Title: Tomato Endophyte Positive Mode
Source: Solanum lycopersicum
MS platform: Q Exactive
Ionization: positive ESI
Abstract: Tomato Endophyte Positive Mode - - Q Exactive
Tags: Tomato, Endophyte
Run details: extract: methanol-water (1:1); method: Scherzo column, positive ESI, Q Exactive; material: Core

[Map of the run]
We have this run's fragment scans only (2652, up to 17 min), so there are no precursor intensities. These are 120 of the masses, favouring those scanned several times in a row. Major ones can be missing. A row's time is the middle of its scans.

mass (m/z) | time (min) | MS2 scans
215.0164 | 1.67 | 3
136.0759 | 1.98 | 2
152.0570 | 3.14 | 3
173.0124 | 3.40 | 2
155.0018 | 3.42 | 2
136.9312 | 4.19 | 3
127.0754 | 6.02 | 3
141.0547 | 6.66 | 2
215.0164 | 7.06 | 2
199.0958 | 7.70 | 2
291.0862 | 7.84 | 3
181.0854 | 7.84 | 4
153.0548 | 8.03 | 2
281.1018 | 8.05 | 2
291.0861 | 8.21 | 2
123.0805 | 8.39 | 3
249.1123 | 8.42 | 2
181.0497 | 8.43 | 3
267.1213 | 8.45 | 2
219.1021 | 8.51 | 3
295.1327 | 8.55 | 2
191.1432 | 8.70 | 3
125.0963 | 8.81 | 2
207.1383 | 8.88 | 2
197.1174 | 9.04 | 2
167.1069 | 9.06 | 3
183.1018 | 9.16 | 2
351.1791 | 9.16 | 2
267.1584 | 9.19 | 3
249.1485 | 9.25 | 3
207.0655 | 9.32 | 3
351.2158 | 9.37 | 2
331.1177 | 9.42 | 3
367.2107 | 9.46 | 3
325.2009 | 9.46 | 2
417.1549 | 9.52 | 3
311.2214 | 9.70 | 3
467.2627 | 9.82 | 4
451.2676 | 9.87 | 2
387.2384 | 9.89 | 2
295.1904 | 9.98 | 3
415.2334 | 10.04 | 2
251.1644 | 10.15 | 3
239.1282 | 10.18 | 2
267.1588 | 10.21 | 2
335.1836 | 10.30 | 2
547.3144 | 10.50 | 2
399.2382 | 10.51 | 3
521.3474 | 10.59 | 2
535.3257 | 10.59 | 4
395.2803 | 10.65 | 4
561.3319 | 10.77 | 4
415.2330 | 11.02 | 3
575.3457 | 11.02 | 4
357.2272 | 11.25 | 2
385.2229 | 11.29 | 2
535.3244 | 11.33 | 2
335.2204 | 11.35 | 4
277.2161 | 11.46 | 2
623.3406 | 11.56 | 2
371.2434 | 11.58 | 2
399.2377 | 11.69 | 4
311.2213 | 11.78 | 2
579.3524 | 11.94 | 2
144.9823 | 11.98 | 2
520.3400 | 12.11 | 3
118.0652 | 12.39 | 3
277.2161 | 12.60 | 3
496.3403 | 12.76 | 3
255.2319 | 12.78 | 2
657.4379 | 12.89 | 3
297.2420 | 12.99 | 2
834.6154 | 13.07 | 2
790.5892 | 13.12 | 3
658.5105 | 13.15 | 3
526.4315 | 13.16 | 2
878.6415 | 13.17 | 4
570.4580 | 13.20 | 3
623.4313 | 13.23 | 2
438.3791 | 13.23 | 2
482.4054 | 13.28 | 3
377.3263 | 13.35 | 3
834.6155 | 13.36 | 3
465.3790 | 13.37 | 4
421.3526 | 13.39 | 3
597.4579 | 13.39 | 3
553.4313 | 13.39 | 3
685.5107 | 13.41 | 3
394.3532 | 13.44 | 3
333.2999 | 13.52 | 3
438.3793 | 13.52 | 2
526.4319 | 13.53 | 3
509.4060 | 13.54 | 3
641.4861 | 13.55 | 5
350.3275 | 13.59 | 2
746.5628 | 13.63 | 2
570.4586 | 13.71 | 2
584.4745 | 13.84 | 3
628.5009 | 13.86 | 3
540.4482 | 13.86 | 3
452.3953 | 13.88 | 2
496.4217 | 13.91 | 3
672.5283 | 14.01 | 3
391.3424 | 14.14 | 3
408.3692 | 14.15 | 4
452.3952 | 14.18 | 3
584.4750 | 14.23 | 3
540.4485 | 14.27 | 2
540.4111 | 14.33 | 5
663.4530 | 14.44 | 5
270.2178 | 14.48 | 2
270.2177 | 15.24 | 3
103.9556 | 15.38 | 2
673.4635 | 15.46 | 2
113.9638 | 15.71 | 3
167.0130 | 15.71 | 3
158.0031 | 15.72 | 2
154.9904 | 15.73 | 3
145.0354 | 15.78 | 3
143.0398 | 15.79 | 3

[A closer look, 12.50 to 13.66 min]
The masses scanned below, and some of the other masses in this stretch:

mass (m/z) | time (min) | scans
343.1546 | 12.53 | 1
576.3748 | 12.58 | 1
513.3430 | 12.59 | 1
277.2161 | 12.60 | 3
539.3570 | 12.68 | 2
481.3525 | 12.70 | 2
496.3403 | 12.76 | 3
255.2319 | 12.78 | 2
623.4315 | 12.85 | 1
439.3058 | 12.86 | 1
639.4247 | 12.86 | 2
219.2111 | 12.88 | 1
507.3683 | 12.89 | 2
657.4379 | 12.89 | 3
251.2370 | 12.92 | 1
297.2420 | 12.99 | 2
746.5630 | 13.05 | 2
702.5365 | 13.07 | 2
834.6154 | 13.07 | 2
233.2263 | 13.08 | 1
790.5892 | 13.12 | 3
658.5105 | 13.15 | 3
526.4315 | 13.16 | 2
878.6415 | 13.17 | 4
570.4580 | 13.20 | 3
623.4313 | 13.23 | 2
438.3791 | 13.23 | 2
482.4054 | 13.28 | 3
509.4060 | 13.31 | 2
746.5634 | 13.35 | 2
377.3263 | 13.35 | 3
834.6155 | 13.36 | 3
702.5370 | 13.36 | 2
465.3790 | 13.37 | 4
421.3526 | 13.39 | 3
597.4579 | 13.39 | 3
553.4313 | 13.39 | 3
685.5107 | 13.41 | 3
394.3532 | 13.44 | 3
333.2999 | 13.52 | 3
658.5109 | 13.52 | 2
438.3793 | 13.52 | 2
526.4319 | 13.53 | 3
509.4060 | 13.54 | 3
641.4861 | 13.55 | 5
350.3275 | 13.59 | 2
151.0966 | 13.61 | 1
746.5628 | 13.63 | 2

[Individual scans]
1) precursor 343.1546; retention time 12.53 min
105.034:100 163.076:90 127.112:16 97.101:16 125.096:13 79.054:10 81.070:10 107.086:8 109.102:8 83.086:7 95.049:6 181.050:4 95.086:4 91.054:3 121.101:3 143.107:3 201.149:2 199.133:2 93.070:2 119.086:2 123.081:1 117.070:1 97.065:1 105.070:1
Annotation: The ion is C20H23O5+. (p = 0.99).
Peaks:
  79.054: C6H7+
  81.070: C6H9+
  83.086: C6H11+
  95.049: C6H7O+
  95.086: C7H11+
  97.101: C7H13+
  105.034: C7H5O+
  107.086: C8H11+
  109.102: C8H13+
  125.096: C8H13O+
  127.112: C8H15O+
  163.076: C10H11O2+
  181.050: C9H9O4+

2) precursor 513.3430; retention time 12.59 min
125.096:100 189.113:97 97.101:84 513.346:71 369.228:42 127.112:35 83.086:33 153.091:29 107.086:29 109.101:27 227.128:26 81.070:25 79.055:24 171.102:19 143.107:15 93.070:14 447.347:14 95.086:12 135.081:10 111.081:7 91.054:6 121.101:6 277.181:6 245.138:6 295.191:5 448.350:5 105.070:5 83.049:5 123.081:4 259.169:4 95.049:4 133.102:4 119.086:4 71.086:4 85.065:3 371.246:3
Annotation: The ion is C28H49O8+. Another ion of the same compound would help confirm this. (p = 0.96).
Peaks:
  79.055: C6H7+
  81.070: C6H9+
  83.049: C5H7O+
  83.086: C6H11+
  91.054: C7H7+
  93.070: C7H9+
  95.049: C6H7O+
  95.086: C7H11+
  97.101: C7H13+
  105.070: C8H9+
  107.086: C8H11+
  109.101: C8H13+
  111.081: C7H11O+
  121.101: C9H13+
  123.081: C8H11O+
  125.096: C8H13O+
  127.112: C8H15O+
  133.102: C10H13+
  135.081: C9H11O+
  143.107: C8H15O2+
  153.091: C9H13O2+
  171.102: C9H15O3+
  189.113: C9H17O4+
  227.128: C12H19O4+
  245.138: C12H21O5+
  259.169: C17H23O2+
  277.181: C17H25O3+
  295.191: C17H27O4+
  369.228: C20H33O6+
  513.346: C28H49O8+ (precursor)

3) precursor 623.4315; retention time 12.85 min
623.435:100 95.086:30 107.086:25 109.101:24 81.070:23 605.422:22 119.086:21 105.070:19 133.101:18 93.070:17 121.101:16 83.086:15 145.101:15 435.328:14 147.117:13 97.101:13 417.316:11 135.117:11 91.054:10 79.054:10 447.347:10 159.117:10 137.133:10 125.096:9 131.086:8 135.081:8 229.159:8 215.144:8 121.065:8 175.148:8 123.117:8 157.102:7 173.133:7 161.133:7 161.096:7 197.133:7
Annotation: Best ion formula, uncertain: C39H59O6+. (p = 0.58).
Peaks:
  79.054: C6H7+
  81.070: C6H9+
  83.086: C6H11+
  91.054: C7H7+
  93.070: C7H9+
  95.086: C7H11+
  97.101: C7H13+
  105.070: C8H9+
  107.086: C8H11+
  109.101: C8H13+
  119.086: C9H11+
  121.065: C8H9O+
  121.101: C9H13+
  123.117: C9H15+
  125.096: C8H13O+
  131.086: C10H11+
  133.101: C10H13+
  135.081: C9H11O+
  135.117: C10H15+
  137.133: C10H17+
  145.101: C11H13+
  147.117: C11H15+
  157.102: C12H13+
  159.117: C12H15+
  161.096: C11H13O+
  161.133: C12H17+
  173.133: C13H17+
  175.148: C13H19+
  197.133: C15H17+
  215.144: C15H19O+
  229.159: C16H21O+
  417.316: C30H41O+
  435.328: C30H43O2+
  447.347: C28H47O4+
  605.422: C39H57O5+ (loss of H2O)
  623.435: C39H59O6+ (precursor)

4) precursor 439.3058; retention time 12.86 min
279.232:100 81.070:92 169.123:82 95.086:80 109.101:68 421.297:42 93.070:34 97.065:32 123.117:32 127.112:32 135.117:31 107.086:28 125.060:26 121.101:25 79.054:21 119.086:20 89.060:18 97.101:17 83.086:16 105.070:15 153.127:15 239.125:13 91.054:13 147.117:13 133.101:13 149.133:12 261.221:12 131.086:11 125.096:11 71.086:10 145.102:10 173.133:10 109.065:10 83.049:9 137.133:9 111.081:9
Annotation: Best ion formula, uncertain: C25H43O6+. Another ion of the same compound would help confirm this. (p = 0.82).
Peaks:
  71.086: C5H11+
  79.054: C6H7+
  81.070: C6H9+
  83.049: C5H7O+
  83.086: C6H11+
  91.054: C7H7+
  93.070: C7H9+
  95.086: C7H11+
  97.065: C6H9O+
  97.101: C7H13+
  105.070: C8H9+
  107.086: C8H11+
  109.065: C7H9O+
  109.101: C8H13+
  111.081: C7H11O+
  119.086: C9H11+
  121.101: C9H13+
  123.117: C9H15+
  125.060: C7H9O2+
  125.096: C8H13O+
  127.112: C8H15O+
  131.086: C10H11+
  133.101: C10H13+
  135.117: C10H15+
  137.133: C10H17+
  145.102: C11H13+
  147.117: C11H15+
  149.133: C11H17+
  153.127: C10H17O+
  169.123: C10H17O2+
  173.133: C13H17+
  261.221: C18H29O+
  279.232: C18H31O2+
  421.297: C25H41O5+ (loss of H2O)

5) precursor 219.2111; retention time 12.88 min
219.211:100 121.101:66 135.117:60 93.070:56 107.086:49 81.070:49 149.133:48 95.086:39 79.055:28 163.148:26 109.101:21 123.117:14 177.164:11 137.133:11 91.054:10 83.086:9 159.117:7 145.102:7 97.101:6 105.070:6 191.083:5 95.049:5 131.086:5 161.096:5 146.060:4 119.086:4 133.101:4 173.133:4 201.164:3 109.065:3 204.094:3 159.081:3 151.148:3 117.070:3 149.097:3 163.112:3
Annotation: The ion is C16H27+. (p = 1.00).
Peaks:
  79.055: C6H7+
  81.070: C6H9+
  83.086: C6H11+
  91.054: C7H7+
  93.070: C7H9+
  95.086: C7H11+
  97.101: C7H13+
  105.070: C8H9+
  107.086: C8H11+
  109.101: C8H13+
  119.086: C9H11+
  121.101: C9H13+ (loss of C7H14)
  123.117: C9H15+ (loss of C7H12)
  133.101: C10H13+ (loss of C6H14)
  135.117: C10H15+ (loss of C6H12)
  137.133: C10H17+ (loss of C6H10)
  149.133: C11H17+ (loss of C5H10)
  151.148: C11H19+ (loss of C5H8)
  163.148: C12H19+ (loss of C4H8)
  177.164: C13H21+ (loss of C3H6)
  219.211: C16H27+ (precursor)

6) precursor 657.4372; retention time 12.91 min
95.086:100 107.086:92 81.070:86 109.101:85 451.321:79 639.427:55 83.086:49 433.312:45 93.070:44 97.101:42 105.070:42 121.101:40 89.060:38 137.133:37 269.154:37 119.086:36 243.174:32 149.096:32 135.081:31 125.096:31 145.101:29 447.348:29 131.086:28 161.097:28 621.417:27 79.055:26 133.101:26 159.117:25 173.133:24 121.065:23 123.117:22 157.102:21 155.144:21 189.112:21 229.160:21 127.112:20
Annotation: Best formula C39H60O8 as [M+H]+; not identified further.
Peaks:
  79.055: C6H7+
  81.070: C6H9+
  83.086: C6H11+
  93.070: C7H9+
  95.086: C7H11+
  97.101: C7H13+
  105.070: C8H9+
  107.086: C8H11+
  109.101: C8H13+
  119.086: C9H11+
  121.065: C8H9O+
  121.101: C9H13+
  123.117: C9H15+
  125.096: C8H13O+
  127.112: C8H15O+
  131.086: C10H11+
  133.101: C10H13+
  135.081: C9H11O+
  137.133: C10H17+
  145.101: C11H13+
  149.096: C10H13O+
  155.144: C10H19O+
  157.102: C12H13+
  159.117: C12H15+
  161.097: C11H13O+
  173.133: C13H17+
  189.112: C9H17O4+
  229.160: C16H21O+
  243.174: C17H23O+
  269.154: C18H21O2+
  433.312: C30H41O2+
  447.348: C28H47O4+
  451.321: C30H43O3+
  621.417: C39H57O6+ (loss of 2 H2O)
  639.427: C39H59O7+ (loss of H2O)

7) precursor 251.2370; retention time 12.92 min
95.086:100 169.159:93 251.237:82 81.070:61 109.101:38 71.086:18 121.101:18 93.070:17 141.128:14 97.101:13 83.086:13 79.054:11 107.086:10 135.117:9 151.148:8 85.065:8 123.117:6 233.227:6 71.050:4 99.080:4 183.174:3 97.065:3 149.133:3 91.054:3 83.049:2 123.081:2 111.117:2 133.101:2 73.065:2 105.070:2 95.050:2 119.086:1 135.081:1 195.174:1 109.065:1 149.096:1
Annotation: The ion is C17H31O+. (p = 1.00). Class: Organooxygen compounds.
Peaks:
  71.050: C4H7O+
  71.086: C5H11+
  79.054: C6H7+
  81.070: C6H9+
  83.086: C6H11+
  85.065: C5H9O+
  93.070: C7H9+
  95.086: C7H11+
  97.101: C7H13+
  107.086: C8H11+
  109.101: C8H13+
  121.101: C9H13+
  123.117: C9H15+
  135.117: C10H15+
  141.128: C9H17O+
  151.148: C11H19+
  169.159: C11H21O+ (loss of C6H10)
  233.227: C17H29+ (loss of H2O)
  251.237: C17H31O+ (precursor)

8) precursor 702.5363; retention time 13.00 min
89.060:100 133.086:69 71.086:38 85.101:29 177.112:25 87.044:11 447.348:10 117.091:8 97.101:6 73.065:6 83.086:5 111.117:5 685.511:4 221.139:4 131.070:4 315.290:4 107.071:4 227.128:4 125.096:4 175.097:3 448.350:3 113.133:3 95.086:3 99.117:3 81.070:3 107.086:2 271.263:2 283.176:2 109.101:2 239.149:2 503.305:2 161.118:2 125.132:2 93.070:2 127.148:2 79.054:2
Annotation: Likely formula C35H72O12 ([M+NH4]+, ion C35H76NO12+). (p = 0.93). Class: Organooxygen compounds.
Peaks:
  71.086: C5H11+
  73.065: C4H9O+
  83.086: C6H11+
  85.101: C6H13+
  87.044: C4H7O2+
  89.060: C4H9O2+
  97.101: C7H13+
  111.117: C8H15+
  117.091: C6H13O2+
  131.070: C6H11O3+
  133.086: C6H13O3+
  177.112: C8H17O4+
  221.139: C10H21O5+
  685.511: C35H73O12+ (loss of NH3)

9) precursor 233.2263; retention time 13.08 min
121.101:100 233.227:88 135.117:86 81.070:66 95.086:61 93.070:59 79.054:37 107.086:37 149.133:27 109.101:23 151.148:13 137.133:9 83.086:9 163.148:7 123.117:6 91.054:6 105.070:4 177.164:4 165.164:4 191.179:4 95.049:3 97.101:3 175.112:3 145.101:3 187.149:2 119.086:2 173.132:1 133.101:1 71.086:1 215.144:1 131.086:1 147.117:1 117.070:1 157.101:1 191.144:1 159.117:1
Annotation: The ion is C17H29+. (p = 1.00).
Peaks:
  79.054: C6H7+
  81.070: C6H9+
  83.086: C6H11+
  91.054: C7H7+
  93.070: C7H9+
  95.086: C7H11+
  105.070: C8H9+
  107.086: C8H11+
  109.101: C8H13+
  121.101: C9H13+
  123.117: C9H15+
  135.117: C10H15+ (loss of C7H14)
  137.133: C10H17+ (loss of C7H12)
  149.133: C11H17+ (loss of C6H12)
  151.148: C11H19+ (loss of C6H10)
  163.148: C12H19+ (loss of C5H10)
  233.227: C17H29+ (precursor)

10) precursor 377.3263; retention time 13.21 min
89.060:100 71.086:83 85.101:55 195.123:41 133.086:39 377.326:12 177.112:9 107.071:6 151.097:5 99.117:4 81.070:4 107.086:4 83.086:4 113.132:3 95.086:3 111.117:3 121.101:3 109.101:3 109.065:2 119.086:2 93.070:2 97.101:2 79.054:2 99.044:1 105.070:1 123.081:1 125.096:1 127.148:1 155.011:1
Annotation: [M+H]+ of C21H44O5; a weak lead is 2-[2-[2-(2-tridecoxyethoxy)ethoxy]ethoxy]ethanol, CCCCCCCCCCCCCOCCOCCOCCOCCO or something close to it. (p = 0.56). Class: Organooxygen compounds.
Peaks:
  71.086: C5H11+
  81.070: C6H9+
  85.101: C6H13+
  99.117: C7H15+
  107.071: C4H11O3+
  151.097: C6H15O4+
  195.123: C8H19O5+
  377.326: C21H45O5+ (precursor)

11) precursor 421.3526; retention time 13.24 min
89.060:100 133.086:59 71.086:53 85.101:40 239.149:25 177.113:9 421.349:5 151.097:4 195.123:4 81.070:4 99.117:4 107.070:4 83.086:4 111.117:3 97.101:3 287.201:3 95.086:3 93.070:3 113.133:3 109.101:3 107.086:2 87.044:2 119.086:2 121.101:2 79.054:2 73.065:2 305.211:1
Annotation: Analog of Laureth-5 (CCCCCCCCCCCCOCCOCCOCCOCCOCCO); mass difference +14.0157, +CH2. That gives C23H48O6 ([M+H]+). Probably one more CH2 (methylated form or homolog); the site is not known. The scaffold is a hypothesis.
Peaks:
  71.086: C5H11+
  73.065: C4H9O+
  83.086: C6H11+
  85.101: C6H13+
  87.044: C4H7O2+
  97.101: C7H13+
  99.117: C7H15+
  111.117: C8H15+
  113.133: C8H17+
  151.097: C6H15O4+
  195.123: C8H19O5+
  239.149: C10H23O6+
  421.349: C23H49O6+ (precursor)

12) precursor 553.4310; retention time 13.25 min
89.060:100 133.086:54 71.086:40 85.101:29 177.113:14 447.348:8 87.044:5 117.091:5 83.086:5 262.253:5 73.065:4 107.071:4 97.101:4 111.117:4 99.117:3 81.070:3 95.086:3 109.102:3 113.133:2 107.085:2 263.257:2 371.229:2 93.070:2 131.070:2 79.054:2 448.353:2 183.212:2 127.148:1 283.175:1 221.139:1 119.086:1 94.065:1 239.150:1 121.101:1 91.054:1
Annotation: Likely formula C29H60O9 ([M+H]+, ion C29H61O9+). (p = 0.78).
Peaks:
  71.086: C5H11+
  73.065: C4H9O+
  83.086: C6H11+
  85.101: C6H13+
  87.044: C4H7O2+
  89.060: C4H9O2+
  117.091: C6H13O2+
  133.086: C6H13O3+
  177.113: C8H17O4+
Ranked candidates for C29H60O9 [M+H]+:
  CCCCCCCCCCCC(C)OCCOCCOCCOCCOCCOCCOCCOCCO, p=0.14
  CCCCCCCCCCCCCOCCOCCOCCOCCOCCOCCOCCOCCO, p=0.11
  something else, p=0.75

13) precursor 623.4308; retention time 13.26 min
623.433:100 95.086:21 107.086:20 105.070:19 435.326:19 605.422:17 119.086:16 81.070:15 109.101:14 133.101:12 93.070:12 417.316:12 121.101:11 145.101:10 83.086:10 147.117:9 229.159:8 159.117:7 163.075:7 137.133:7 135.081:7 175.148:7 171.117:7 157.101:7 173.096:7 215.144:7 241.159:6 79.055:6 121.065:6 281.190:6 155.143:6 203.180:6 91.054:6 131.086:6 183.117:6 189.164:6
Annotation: The ion is C39H59O6+. (p = 0.96).
Peaks:
  79.055: C6H7+
  81.070: C6H9+
  83.086: C6H11+
  91.054: C7H7+
  93.070: C7H9+
  95.086: C7H11+
  105.070: C8H9+
  107.086: C8H11+
  109.101: C8H13+
  119.086: C9H11+
  121.065: C8H9O+
  121.101: C9H13+
  131.086: C10H11+
  133.101: C10H13+
  135.081: C9H11O+
  137.133: C10H17+
  145.101: C11H13+
  147.117: C11H15+
  155.143: C10H19O+
  157.101: C12H13+
  159.117: C12H15+
  163.075: C10H11O2+
  171.117: C13H15+
  173.096: C12H13O+
  175.148: C13H19+
  183.117: C14H15+
  189.164: C14H21+
  203.180: C15H23+
  215.144: C15H19O+
  229.159: C16H21O+
  241.159: C17H21O+
  281.190: C20H25O+
  417.316: C30H41O+
  435.326: C30H43O2+
  605.422: C39H57O5+ (loss of H2O)
  623.433: C39H59O6+ (precursor)

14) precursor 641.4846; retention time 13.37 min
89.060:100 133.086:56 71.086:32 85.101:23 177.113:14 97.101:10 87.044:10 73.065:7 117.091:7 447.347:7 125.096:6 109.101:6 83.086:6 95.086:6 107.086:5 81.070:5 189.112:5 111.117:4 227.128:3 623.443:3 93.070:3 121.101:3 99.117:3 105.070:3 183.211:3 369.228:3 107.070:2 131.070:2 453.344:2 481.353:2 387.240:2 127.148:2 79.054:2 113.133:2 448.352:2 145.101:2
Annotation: Likely formula C33H68O11 ([M+H]+, ion C33H69O11+). (p = 0.95). Class: Organooxygen compounds.
Peaks:
  71.086: C5H11+
  73.065: C4H9O+
  81.070: C6H9+
  83.086: C6H11+
  85.101: C6H13+
  87.044: C4H7O2+
  89.060: C4H9O2+
  95.086: C7H11+
  97.101: C7H13+
  107.086: C8H11+
  109.101: C8H13+
  117.091: C6H13O2+
  125.096: C8H13O+
  133.086: C6H13O3+
  177.113: C8H17O4+
  189.112: C9H17O4+

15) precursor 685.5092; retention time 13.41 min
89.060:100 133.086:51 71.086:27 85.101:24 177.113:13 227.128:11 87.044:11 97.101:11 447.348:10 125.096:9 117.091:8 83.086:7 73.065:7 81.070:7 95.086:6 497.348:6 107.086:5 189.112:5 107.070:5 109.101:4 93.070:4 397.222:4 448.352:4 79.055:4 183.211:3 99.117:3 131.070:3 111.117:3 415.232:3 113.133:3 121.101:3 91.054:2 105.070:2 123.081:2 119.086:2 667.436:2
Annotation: Likely formula C35H72O12 ([M+H]+, ion C35H73O12+). (p = 0.94). Class: Organooxygen compounds.
Peaks:
  71.086: C5H11+
  73.065: C4H9O+
  81.070: C6H9+
  83.086: C6H11+
  85.101: C6H13+
  87.044: C4H7O2+
  89.060: C4H9O2+
  93.070: C7H9+
  95.086: C7H11+
  97.101: C7H13+
  107.070: C4H11O3+
  107.086: C8H11+
  109.101: C8H13+
  117.091: C6H13O2+
  125.096: C8H13O+
  133.086: C6H13O3+
  177.113: C8H17O4+
  189.112: C9H17O4+
  227.128: C12H19O4+

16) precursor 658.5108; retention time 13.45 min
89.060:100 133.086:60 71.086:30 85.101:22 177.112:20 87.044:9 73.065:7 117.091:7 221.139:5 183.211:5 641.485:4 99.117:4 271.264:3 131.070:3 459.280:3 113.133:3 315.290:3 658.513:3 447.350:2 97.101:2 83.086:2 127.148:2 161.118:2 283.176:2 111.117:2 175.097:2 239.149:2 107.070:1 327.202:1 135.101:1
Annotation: Elutes with scan 14, and together they fit one molecule, C33H68O11, as [M+H]+ there and [M+NH4]+ here. [M+NH4]+ of C33H68O11; a weak lead is C13-Alcohol-10-ethoxylate, CCCCCCCCCCCCCOCCOCCOCCOCCOCCOCCOCCOCCOCCOCCO or something close to it. (p = 0.53). Class: Organooxygen compounds.
Peaks:
  71.086: C5H11+
  73.065: C4H9O+
  85.101: C6H13+
  87.044: C4H7O2+
  89.060: C4H9O2+
  99.117: C7H15+
  117.091: C6H13O2+
  133.086: C6H13O3+
  177.112: C8H17O4+
  183.211: C13H27+
  221.139: C10H21O5+
  641.485: C33H69O11+ (loss of NH3)
  658.513: C33H72NO11+ (precursor)
Ranked candidates for C33H68O11 [M+NH4]+:
  C13-Alcohol-10-ethoxylate, CCCCCCCCCCCCCOCCOCCOCCOCCOCCOCCOCCOCCOCCOCCO, p=0.38
  CC(C)CCCCCCCCCCOCCOCCOCCOCCOCCOCCOCCOCCOCCOCCO, p=0.04
  something else, p=0.58

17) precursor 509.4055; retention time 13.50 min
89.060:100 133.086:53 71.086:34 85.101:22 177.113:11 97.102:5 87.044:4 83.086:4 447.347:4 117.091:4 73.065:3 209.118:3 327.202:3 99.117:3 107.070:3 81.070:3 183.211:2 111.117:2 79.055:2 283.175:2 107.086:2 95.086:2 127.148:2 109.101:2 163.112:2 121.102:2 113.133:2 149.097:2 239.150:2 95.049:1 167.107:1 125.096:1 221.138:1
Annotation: Likely formula C27H56O8 ([M+H]+, ion C27H57O8+). (p = 0.96).
Peaks:
  71.086: C5H11+
  83.086: C6H11+
  85.101: C6H13+
  87.044: C4H7O2+
  97.102: C7H13+

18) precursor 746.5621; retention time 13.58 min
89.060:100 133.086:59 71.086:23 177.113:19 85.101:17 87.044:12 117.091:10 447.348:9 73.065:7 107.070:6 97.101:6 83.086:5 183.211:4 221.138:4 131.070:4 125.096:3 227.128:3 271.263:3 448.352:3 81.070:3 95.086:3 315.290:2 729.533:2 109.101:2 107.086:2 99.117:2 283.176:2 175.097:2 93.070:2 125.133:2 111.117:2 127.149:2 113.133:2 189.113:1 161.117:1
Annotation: Likely formula C37H76O13 ([M+NH4]+, ion C37H80NO13+). (p = 0.94).
Peaks:
  71.086: C5H11+
  73.065: C4H9O+
  83.086: C6H11+
  85.101: C6H13+
  87.044: C4H7O2+
  89.060: C4H9O2+
  97.101: C7H13+
  107.070: C4H11O3+
  117.091: C6H13O2+
  133.086: C6H13O3+
  177.113: C8H17O4+
  183.211: C13H27+
  221.138: C10H21O5+

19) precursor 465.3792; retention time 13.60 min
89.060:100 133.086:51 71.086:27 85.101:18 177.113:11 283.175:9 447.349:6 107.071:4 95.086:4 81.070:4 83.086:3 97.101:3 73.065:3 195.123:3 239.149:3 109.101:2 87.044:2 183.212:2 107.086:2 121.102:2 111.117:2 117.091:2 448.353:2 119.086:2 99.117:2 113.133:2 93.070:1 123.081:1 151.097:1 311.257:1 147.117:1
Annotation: Likely formula C25H52O7 ([M+H]+, ion C25H53O7+). (p = 0.97). Class: Organooxygen compounds.
Peaks:
  71.086: C5H11+
  85.101: C6H13+
  95.086: C7H11+
  107.071: C4H11O3+
  283.175: C12H27O7+

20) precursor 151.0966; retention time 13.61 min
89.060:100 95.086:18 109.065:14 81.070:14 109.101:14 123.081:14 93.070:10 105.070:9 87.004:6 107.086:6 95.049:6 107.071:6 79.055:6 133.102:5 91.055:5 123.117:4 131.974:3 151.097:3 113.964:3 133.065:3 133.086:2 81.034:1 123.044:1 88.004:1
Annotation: The ion is C6H15O4+. (p = 1.00). Class: Organooxygen compounds. Possibly formed in the source.
Peaks:
  79.055: C6H7+
  89.060: C4H9O2+ (loss of C2H6O2)
  107.071: C4H11O3+ (loss of C2H4O)
  151.097: C6H15O4+ (precursor)

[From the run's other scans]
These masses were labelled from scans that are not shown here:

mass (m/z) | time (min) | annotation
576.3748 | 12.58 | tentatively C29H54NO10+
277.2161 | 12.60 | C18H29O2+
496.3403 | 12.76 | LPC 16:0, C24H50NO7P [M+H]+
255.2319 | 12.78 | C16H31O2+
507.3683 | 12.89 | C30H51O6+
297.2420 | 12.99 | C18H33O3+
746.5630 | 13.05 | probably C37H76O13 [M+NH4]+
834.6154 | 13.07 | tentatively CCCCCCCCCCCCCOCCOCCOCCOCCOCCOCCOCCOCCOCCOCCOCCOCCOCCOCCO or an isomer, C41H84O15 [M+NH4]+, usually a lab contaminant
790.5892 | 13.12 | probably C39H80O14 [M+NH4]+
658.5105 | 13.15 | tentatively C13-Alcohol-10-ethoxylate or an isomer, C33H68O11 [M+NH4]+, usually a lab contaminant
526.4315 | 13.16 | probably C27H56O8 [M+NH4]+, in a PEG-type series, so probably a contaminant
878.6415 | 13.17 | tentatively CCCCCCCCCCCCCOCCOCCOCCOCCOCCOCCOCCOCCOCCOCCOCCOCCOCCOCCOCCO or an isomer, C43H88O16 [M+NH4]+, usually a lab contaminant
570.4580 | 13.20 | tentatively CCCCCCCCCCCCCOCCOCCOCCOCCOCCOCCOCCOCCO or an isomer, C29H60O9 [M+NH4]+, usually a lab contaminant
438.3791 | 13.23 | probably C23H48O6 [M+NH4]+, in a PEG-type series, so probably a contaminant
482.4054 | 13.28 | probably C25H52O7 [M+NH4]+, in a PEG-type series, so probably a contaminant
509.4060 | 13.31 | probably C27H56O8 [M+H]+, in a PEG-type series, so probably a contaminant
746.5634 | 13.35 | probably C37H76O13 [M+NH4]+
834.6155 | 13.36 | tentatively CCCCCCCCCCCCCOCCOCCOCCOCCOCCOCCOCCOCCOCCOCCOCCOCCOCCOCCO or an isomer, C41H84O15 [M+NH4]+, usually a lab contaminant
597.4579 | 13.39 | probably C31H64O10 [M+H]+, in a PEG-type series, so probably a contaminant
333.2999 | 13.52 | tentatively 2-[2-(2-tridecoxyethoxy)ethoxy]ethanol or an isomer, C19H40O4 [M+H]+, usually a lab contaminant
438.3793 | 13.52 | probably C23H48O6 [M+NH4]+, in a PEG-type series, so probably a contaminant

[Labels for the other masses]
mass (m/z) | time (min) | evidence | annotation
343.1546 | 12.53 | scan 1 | C20H23O5+
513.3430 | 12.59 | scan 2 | probably C28H49O8+
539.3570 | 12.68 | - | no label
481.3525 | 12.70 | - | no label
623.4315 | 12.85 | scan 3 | tentatively C39H59O6+
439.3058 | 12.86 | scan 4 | tentatively C25H43O6+
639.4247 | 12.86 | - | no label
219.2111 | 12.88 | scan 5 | C16H27+
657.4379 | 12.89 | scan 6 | probably C39H60O8 [M+H]+
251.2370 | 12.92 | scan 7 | C17H31O+
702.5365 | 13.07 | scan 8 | probably C35H72O12 [M+NH4]+
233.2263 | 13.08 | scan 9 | C17H29+
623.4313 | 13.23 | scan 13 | C39H59O6+
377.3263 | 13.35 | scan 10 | tentatively 2-[2-[2-(2-tridecoxyethoxy)ethoxy]ethoxy]ethanol or an isomer, C21H44O5 [M+H]+, usually a lab contaminant
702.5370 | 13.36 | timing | probably [M+NH4]+ of the molecule that gives 685.5107 (C35H72O12), in a PEG-type series, so probably a contaminant
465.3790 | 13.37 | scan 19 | probably C25H52O7 [M+H]+, in a PEG-type series, so probably a contaminant
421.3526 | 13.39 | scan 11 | probably C23H48O6 [M+H]+, in a PEG-type series, so probably a contaminant
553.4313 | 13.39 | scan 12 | probably C29H60O9 [M+H]+, in a PEG-type series, so probably a contaminant
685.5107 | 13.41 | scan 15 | probably C35H72O12 [M+H]+, in a PEG-type series, so probably a contaminant
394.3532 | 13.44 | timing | probably [M+NH4]+ of the molecule that gives 377.3263 (C21H44O5), usually a lab contaminant
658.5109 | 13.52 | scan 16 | tentatively C13-Alcohol-10-ethoxylate or an isomer, C33H68O11 [M+NH4]+, usually a lab contaminant
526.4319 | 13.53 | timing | probably [M+NH4]+ of the molecule that gives 509.4060 (C27H56O8), in a PEG-type series, so probably a contaminant
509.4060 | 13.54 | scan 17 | probably C27H56O8 [M+H]+, in a PEG-type series, so probably a contaminant
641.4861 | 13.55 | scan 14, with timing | probably [M+H]+ of the molecule that gives 658.5109 (tentatively C13-Alcohol-10-ethoxylate or an isomer), usually a lab contaminant
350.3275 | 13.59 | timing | probably [M+NH4]+ of the molecule that gives 333.2999 (tentatively 2-[2-(2-tridecoxyethoxy)ethoxy]ethanol or an isomer), usually a lab contaminant
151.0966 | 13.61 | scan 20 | C6H15O4+
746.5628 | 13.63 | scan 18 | probably C37H76O13 [M+NH4]+

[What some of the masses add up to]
- At 13.35 min, 2 masses probably come from one molecule, tentatively 2-[2-[2-(2-tridecoxyethoxy)ethoxy]ethoxy]ethanol or an isomer (C21H44O5), usually a lab contaminant: 377.3263 [M+H]+ and 394.3532 [M+NH4]+.
- At 13.41 min, 2 masses probably come from one molecule, C35H72O12, in a PEG-type series, so probably a contaminant: 685.5107 [M+H]+ and 702.5370 [M+NH4]+.
- At 13.52 min, 2 masses probably come from one molecule, tentatively 2-[2-(2-tridecoxyethoxy)ethoxy]ethanol or an isomer (C19H40O4), usually a lab contaminant: 333.2999 [M+H]+ and 350.3275 [M+NH4]+.
- At 13.52 min, 2 masses probably come from one molecule, tentatively C13-Alcohol-10-ethoxylate or an isomer (C33H68O11), usually a lab contaminant: 658.5109 [M+NH4]+ and 641.4861 [M+H]+.
- At 13.54 min, 2 masses probably come from one molecule, C27H56O8, in a PEG-type series, so probably a contaminant: 509.4060 [M+H]+ and 526.4319 [M+NH4]+.